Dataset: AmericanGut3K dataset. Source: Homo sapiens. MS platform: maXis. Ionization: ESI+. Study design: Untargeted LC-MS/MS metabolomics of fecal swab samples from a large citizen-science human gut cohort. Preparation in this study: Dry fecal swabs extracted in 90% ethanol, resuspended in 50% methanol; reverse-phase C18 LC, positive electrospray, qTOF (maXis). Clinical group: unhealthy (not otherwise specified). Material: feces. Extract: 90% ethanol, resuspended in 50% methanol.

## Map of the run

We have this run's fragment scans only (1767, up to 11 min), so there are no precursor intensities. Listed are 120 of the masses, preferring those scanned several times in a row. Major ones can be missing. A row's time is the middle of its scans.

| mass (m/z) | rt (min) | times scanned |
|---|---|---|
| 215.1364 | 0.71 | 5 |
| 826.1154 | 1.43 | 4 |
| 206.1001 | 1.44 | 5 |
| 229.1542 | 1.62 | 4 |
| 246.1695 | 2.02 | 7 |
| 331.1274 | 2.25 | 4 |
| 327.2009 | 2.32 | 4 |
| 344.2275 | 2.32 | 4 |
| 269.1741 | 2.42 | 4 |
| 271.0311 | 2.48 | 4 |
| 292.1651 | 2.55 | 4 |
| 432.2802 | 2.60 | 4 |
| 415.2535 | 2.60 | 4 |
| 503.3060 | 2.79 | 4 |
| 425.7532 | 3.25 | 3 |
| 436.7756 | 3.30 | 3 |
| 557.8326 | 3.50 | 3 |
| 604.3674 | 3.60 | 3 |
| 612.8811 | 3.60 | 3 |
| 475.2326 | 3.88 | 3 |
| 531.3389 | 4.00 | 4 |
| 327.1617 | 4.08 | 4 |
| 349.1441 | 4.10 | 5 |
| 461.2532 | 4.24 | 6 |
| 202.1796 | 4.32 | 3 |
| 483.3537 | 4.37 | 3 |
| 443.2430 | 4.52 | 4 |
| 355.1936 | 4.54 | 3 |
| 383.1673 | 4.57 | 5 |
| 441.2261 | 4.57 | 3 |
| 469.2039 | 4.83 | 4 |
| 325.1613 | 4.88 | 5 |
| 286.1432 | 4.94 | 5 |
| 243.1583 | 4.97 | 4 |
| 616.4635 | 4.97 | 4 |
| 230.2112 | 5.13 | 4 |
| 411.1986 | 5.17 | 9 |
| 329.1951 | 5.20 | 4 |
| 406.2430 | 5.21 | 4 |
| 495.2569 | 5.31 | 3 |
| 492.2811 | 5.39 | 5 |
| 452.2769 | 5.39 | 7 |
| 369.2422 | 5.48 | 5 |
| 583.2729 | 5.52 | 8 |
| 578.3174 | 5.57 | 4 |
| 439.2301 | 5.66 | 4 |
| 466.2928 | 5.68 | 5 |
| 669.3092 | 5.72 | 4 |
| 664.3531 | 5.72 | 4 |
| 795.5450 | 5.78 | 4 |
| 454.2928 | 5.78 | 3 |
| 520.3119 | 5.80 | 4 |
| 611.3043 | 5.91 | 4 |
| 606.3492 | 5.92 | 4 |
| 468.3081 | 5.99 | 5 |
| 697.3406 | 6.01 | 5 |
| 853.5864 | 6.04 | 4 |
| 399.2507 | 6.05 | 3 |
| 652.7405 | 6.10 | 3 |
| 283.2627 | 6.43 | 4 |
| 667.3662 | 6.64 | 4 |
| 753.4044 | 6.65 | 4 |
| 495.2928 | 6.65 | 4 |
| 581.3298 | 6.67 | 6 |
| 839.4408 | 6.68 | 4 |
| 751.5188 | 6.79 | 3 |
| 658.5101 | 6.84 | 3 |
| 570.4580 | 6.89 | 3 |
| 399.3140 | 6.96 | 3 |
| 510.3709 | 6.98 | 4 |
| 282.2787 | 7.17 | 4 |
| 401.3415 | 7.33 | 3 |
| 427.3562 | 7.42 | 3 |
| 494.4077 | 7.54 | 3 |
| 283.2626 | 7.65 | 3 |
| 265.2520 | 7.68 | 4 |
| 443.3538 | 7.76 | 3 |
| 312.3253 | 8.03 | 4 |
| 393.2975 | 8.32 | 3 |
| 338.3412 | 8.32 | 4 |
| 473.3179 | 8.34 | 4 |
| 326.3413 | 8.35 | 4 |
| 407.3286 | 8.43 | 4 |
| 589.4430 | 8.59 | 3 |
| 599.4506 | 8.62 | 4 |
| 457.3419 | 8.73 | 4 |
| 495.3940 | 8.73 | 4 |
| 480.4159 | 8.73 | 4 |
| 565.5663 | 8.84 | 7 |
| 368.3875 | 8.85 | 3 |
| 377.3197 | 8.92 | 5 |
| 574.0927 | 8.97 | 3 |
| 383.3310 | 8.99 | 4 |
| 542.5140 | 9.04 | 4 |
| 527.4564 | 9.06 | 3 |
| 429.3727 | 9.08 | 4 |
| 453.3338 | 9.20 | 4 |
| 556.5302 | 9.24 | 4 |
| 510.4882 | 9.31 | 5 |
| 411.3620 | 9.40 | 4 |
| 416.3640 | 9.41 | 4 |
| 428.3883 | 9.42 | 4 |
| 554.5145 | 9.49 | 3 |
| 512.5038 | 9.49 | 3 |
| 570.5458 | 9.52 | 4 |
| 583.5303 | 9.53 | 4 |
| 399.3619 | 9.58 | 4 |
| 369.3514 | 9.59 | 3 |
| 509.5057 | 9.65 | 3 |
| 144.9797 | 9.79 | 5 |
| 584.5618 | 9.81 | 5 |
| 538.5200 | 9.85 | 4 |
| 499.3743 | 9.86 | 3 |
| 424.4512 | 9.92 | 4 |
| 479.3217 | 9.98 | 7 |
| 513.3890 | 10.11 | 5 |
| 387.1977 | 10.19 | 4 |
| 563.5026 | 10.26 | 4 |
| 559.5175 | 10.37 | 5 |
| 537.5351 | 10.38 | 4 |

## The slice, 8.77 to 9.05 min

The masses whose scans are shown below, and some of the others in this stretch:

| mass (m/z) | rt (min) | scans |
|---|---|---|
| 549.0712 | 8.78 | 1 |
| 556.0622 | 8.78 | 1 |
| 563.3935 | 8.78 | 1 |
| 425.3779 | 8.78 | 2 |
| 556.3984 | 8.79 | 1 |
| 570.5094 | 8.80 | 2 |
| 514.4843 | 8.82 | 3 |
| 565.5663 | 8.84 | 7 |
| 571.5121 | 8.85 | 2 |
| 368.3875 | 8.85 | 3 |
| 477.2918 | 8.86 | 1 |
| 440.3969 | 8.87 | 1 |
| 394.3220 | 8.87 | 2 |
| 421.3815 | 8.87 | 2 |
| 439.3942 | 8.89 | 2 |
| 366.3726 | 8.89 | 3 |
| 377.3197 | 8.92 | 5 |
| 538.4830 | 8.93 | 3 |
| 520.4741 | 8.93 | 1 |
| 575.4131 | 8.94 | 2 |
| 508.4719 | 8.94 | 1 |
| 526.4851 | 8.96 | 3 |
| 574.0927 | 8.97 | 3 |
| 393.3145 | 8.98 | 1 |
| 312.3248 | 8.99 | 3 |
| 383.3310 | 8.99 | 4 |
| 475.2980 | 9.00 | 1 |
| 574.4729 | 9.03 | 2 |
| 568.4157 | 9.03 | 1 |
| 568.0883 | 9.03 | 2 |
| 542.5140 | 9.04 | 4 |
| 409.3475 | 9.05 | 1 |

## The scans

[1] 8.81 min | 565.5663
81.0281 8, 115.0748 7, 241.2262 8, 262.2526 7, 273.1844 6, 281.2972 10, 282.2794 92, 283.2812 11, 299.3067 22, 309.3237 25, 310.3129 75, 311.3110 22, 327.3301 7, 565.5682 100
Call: Tentative composition C36H73N2O2+. A better scan would help confirm this.

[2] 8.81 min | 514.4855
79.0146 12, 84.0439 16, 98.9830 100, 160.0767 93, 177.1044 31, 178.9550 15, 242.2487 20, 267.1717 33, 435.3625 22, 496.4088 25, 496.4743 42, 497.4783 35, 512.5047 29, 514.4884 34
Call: Composition C31H64NO4+; not identified further. A better scan would help confirm this.

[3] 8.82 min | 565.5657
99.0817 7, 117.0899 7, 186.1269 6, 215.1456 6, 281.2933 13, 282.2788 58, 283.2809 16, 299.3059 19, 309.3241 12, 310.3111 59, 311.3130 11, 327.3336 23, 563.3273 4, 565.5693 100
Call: Formula candidates: C36H73N2O2+ 0.48.

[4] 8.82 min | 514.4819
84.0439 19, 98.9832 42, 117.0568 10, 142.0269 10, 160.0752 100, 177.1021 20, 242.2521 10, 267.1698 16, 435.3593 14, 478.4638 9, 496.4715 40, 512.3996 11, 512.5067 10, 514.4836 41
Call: Tentative composition C31H64NO4+.

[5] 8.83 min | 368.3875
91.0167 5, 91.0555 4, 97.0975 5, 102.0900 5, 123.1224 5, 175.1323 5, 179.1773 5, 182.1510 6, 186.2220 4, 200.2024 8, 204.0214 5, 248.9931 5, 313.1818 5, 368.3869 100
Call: Composition C24H50NO+; not identified further. A better scan would help confirm this.

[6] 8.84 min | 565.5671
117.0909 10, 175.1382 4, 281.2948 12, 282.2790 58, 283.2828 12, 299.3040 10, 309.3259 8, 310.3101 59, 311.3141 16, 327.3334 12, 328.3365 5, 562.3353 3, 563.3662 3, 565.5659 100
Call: Likely N-[2-(hexadecanoylamino)ethyl]octadecanamide, CCCCCCCCCCCCCCCCCC(=O)NCCNC(=O)CCCCCCCCCCCCCCC or a close isomer (C36H72N2O2, [M+H]+). (p = 0.71).
Peaks: 565.5659 C36H73N2O2+ precursor | 327.3334 C20H43N2O+ | 310.3101 C20H40NO+ | 309.3259 C20H41N2+ | 299.3040 C18H39N2O+ | 282.2790 C18H36NO+ | 281.2948 C18H37N2+ | 117.0909 C6H13O2+

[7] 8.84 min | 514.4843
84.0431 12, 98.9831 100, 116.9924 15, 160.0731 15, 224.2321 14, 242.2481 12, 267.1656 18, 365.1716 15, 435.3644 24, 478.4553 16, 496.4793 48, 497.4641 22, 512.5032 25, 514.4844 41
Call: Composition C31H64NO4+; not identified further. A better scan would help confirm this. Much of the strong signal is not assigned to this ion.

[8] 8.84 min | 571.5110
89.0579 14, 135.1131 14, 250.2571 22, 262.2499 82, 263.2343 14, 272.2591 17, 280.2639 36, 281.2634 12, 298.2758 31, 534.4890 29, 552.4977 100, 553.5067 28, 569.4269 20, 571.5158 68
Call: Tentatively the lipid Cer 34:1;O4 (C34H67NO5, [M+H]+). The selected precursor is its M+1 isotope peak. (p = 0.69)

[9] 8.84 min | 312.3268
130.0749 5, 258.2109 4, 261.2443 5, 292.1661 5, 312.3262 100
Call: Tentative composition C20H42NO+. A better scan would help confirm this.

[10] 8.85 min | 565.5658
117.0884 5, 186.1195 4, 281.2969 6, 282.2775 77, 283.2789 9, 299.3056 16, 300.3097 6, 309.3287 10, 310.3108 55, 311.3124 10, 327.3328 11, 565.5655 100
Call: Likely N-[2-(hexadecanoylamino)ethyl]octadecanamide, CCCCCCCCCCCCCCCCCC(=O)NCCNC(=O)CCCCCCCCCCCCCCC or a close isomer (C36H72N2O2, [M+H]+). (p = 0.74). Class: Fatty Acyls. A better scan would help confirm this.
Peaks: 565.5655 C36H73N2O2+ precursor | 310.3108 C20H40NO+ | 299.3056 C18H39N2O+ | 282.2775 C18H36NO+

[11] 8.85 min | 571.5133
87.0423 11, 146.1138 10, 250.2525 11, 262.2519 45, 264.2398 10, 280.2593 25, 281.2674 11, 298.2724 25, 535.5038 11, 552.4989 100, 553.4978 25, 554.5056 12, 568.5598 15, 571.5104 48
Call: Tentatively the lipid Cer 34:1;O4 (C34H67NO5, [M+H]+). The selected precursor is its M+1 isotope peak. (p = 0.56)

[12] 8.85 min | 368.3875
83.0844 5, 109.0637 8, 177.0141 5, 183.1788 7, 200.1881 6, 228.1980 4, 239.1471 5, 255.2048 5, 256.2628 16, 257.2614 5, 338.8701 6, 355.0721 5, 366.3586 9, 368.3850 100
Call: Tentative composition C24H50NO+.

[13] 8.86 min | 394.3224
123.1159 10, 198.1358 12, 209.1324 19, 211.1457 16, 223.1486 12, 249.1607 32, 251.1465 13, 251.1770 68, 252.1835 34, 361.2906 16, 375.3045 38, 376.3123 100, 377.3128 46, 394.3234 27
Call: Neutral losses: H2O to 376.3123. Fragments with one fitting formula: 123.1159 C9H15+.

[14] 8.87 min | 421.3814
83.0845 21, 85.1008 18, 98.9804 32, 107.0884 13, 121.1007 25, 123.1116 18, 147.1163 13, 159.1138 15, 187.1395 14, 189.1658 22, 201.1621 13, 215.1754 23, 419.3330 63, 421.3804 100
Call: Tentative composition C31H49+. A better scan would help confirm this.

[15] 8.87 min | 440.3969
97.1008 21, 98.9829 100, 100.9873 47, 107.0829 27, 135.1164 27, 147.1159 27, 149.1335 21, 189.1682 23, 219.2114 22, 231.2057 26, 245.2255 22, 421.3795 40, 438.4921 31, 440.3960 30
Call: Fragments with one fitting formula: 147.1159 C11H15+, 135.1164 C10H15+, 97.1008 C7H13+.

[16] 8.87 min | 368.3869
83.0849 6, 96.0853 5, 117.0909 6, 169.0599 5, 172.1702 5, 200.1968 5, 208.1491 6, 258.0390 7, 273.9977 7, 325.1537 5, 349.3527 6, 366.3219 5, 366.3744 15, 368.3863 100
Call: Tentative composition C24H50NO+. A better scan would help confirm this.

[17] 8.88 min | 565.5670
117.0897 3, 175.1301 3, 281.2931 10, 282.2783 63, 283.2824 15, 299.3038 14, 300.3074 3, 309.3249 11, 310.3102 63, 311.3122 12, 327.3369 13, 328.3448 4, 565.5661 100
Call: Likely N-[2-(hexadecanoylamino)ethyl]octadecanamide, CCCCCCCCCCCCCCCCCC(=O)NCCNC(=O)CCCCCCCCCCCCCCC or a close isomer (C36H72N2O2, [M+H]+). (p = 0.72).
Peaks: 565.5661 C36H73N2O2+ precursor | 327.3369 C20H43N2O+ | 310.3102 C20H40NO+ | 309.3249 C20H41N2+ | 299.3038 C18H39N2O+ | 282.2783 C18H36NO+ | 281.2931 C18H37N2+ | 117.0897 C6H13O2+

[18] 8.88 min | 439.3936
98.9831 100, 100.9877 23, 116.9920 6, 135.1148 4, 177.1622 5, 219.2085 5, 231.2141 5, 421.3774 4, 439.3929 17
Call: Composition C31H51O+; not identified further. A better scan would help confirm this. Much of the strong signal is not assigned to this ion.

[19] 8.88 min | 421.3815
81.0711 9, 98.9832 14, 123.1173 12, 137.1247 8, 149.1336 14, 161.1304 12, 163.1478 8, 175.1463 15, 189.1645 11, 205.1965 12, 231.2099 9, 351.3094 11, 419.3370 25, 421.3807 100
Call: Tentative composition C31H49+. A better scan would help confirm this.

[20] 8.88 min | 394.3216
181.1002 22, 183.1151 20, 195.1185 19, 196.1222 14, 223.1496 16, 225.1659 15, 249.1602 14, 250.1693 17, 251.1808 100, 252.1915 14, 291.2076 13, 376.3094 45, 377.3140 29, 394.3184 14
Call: Neutral losses: H2O to 376.3094.

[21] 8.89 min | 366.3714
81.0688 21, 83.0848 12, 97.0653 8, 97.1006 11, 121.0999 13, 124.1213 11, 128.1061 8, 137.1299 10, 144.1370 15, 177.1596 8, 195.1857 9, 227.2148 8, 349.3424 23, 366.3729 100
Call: Likely the lipid FA 24:1 amide (C24H47NO, [M+H]+).

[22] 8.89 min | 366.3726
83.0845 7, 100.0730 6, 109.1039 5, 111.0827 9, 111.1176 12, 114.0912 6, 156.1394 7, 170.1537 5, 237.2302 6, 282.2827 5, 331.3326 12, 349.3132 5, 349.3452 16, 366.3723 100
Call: Likely the lipid FA 24:1 amide (C24H47NO, [M+H]+).

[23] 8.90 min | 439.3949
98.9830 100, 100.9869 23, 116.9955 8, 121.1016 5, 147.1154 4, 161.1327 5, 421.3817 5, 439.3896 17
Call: Tentative composition C31H51O+. A better scan would help confirm this. Much of the strong signal is not assigned to this ion.

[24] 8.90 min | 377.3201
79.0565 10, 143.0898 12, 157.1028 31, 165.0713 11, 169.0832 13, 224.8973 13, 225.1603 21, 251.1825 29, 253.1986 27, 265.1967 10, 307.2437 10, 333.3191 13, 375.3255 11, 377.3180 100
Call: Composition C28H41+; not identified further. A better scan would help confirm this. Much of the strong signal is not assigned to this ion.

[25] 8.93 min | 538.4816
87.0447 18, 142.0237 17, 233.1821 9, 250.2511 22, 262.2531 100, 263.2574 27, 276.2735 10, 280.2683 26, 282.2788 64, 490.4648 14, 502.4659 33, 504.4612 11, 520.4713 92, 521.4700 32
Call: Composition C33H64NO4+; not identified further. (p = 0.96). Class: Fatty Acyls.
Peaks: 520.4713 C33H62NO3+ | 282.2788 C18H36NO+ | 262.2531 C18H32N+ | 250.2511 C17H32N+ | 87.0447 C4H7O2+

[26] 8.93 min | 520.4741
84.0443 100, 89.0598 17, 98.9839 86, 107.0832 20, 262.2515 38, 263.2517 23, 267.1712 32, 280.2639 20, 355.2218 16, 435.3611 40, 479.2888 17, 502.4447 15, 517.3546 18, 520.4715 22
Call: Tentative composition C33H62NO3+. Another ion of the same compound would help confirm this. Much of the strong signal is not assigned to this ion.

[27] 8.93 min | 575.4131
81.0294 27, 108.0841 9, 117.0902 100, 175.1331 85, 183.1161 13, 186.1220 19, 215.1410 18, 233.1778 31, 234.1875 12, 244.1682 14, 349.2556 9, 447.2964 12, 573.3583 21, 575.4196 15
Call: No annotation.

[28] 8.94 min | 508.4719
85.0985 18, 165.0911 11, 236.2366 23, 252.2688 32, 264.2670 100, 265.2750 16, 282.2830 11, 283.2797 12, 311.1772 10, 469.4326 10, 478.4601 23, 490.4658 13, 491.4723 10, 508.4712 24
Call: Likely the lipid Cer 32:2;O2 (C32H61NO3, [M+H]+). (p = 0.78).
Peaks: 508.4712 C32H62NO3+ precursor | 478.4601 C31H60NO2+ | 264.2670 C18H34N+ | 252.2688 C17H34N+ | 236.2366 C16H30N+ | 165.0911 C10H13O2+

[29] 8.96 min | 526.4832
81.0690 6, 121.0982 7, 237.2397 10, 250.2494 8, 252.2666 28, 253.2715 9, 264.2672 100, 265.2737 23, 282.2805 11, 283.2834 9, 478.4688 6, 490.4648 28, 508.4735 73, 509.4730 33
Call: Composition C32H64NO4+; not identified further. (p = 0.98).
Peaks: 508.4735 C32H62NO3+ | 264.2672 C18H34N+ | 252.2666 C17H34N+ | 81.0690 C6H9+

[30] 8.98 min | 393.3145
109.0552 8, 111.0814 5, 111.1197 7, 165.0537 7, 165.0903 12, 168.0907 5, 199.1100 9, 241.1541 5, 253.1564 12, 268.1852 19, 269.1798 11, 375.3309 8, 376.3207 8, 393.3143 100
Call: Tentative composition C28H41O+. A better scan would help confirm this.

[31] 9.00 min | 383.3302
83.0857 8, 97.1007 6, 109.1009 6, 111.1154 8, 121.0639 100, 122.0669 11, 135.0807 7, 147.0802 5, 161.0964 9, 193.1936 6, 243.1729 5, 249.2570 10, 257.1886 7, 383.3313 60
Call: Composition C27H43O+; not identified further. (p = 0.93).
Peaks: 383.3313 C27H43O+ precursor | 257.1886 C18H25O+ | 249.2570 C18H33+ | 243.1729 C17H23O+ | 193.1936 C14H25+ | 161.0964 C11H13O+ | 147.0802 C10H11O+ | 135.0807 C9H11O+ | 121.0639 C8H9O+ | 111.1154 C8H15+ | 109.1009 C8H13+ | 97.1007 C7H13+ | 83.0857 C6H11+

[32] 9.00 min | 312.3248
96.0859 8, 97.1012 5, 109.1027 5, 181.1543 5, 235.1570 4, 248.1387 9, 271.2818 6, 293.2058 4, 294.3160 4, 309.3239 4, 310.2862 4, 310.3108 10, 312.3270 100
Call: Tentative composition C20H42NO+.

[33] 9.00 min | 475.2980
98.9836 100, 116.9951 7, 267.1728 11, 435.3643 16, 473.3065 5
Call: Tentative composition C28H44O4P+. A better scan would help confirm this. (p = 0.81).
Peaks: 267.1728 C19H23O+ | 98.9836 H4O4P+

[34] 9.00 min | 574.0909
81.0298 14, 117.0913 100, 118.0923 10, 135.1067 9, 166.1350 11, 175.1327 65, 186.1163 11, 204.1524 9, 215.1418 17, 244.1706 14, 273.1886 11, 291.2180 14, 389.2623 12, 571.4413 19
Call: Fragments with one fitting formula: 117.0913 C6H13O2+.

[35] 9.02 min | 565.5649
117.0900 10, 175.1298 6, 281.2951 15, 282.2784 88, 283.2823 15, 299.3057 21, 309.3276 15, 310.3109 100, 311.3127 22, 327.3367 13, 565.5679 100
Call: Likely N-[2-(hexadecanoylamino)ethyl]octadecanamide, CCCCCCCCCCCCCCCCCC(=O)NCCNC(=O)CCCCCCCCCCCCCCC or a close isomer (C36H72N2O2, [M+H]+). (p = 0.73).
Peaks: 565.5679 C36H73N2O2+ precursor | 327.3367 C20H43N2O+ | 310.3109 C20H40NO+ | 299.3057 C18H39N2O+ | 282.2784 C18H36NO+ | 281.2951 C18H37N2+ | 117.0900 C6H13O2+

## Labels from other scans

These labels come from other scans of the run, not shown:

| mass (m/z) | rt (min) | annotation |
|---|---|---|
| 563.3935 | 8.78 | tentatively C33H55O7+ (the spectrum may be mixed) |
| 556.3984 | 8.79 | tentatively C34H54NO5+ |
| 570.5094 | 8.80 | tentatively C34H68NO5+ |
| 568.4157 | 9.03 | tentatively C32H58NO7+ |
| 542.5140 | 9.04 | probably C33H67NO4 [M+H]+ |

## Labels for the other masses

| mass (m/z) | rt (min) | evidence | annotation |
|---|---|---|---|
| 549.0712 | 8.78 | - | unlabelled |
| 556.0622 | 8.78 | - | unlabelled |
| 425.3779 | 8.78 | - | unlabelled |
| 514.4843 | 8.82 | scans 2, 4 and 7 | probably C31H64NO4+ |
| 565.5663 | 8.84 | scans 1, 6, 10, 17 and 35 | likely N-[2-(hexadecanoylamino)ethyl]octadecanamide or an isomer, C36H72N2O2 [M+H]+, usually a lab contaminant |
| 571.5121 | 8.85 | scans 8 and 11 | perhaps an isotope peak of C34H68NO5+ |
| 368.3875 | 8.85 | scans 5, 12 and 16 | probably C24H50NO+ |
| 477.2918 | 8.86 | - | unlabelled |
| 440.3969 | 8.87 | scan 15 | unlabelled |
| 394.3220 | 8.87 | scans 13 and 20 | unlabelled |
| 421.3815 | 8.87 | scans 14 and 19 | tentatively C31H49+ |
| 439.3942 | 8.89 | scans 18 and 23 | probably C31H51O+ (the spectrum may be mixed) |
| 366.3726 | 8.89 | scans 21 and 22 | likely FA 24:1 amide, C24H47NO [M+H]+, usually a lab contaminant |
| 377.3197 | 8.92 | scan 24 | probably C28H41+ (the spectrum may be mixed) |
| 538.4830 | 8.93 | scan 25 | C33H64NO4+ |
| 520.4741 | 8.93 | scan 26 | tentatively C33H62NO3+ (the spectrum may be mixed) |
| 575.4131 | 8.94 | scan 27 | unlabelled |
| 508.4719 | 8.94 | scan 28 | likely Cer 32:2;O2, C32H61NO3 [M+H]+ |
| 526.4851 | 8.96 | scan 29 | C32H64NO4+ |
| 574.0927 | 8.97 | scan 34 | unlabelled |
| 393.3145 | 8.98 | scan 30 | tentatively C28H41O+ |
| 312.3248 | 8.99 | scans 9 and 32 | tentatively C20H42NO+ |
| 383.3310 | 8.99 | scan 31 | C27H43O+ |
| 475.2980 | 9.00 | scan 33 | tentatively C28H44O4P+ |
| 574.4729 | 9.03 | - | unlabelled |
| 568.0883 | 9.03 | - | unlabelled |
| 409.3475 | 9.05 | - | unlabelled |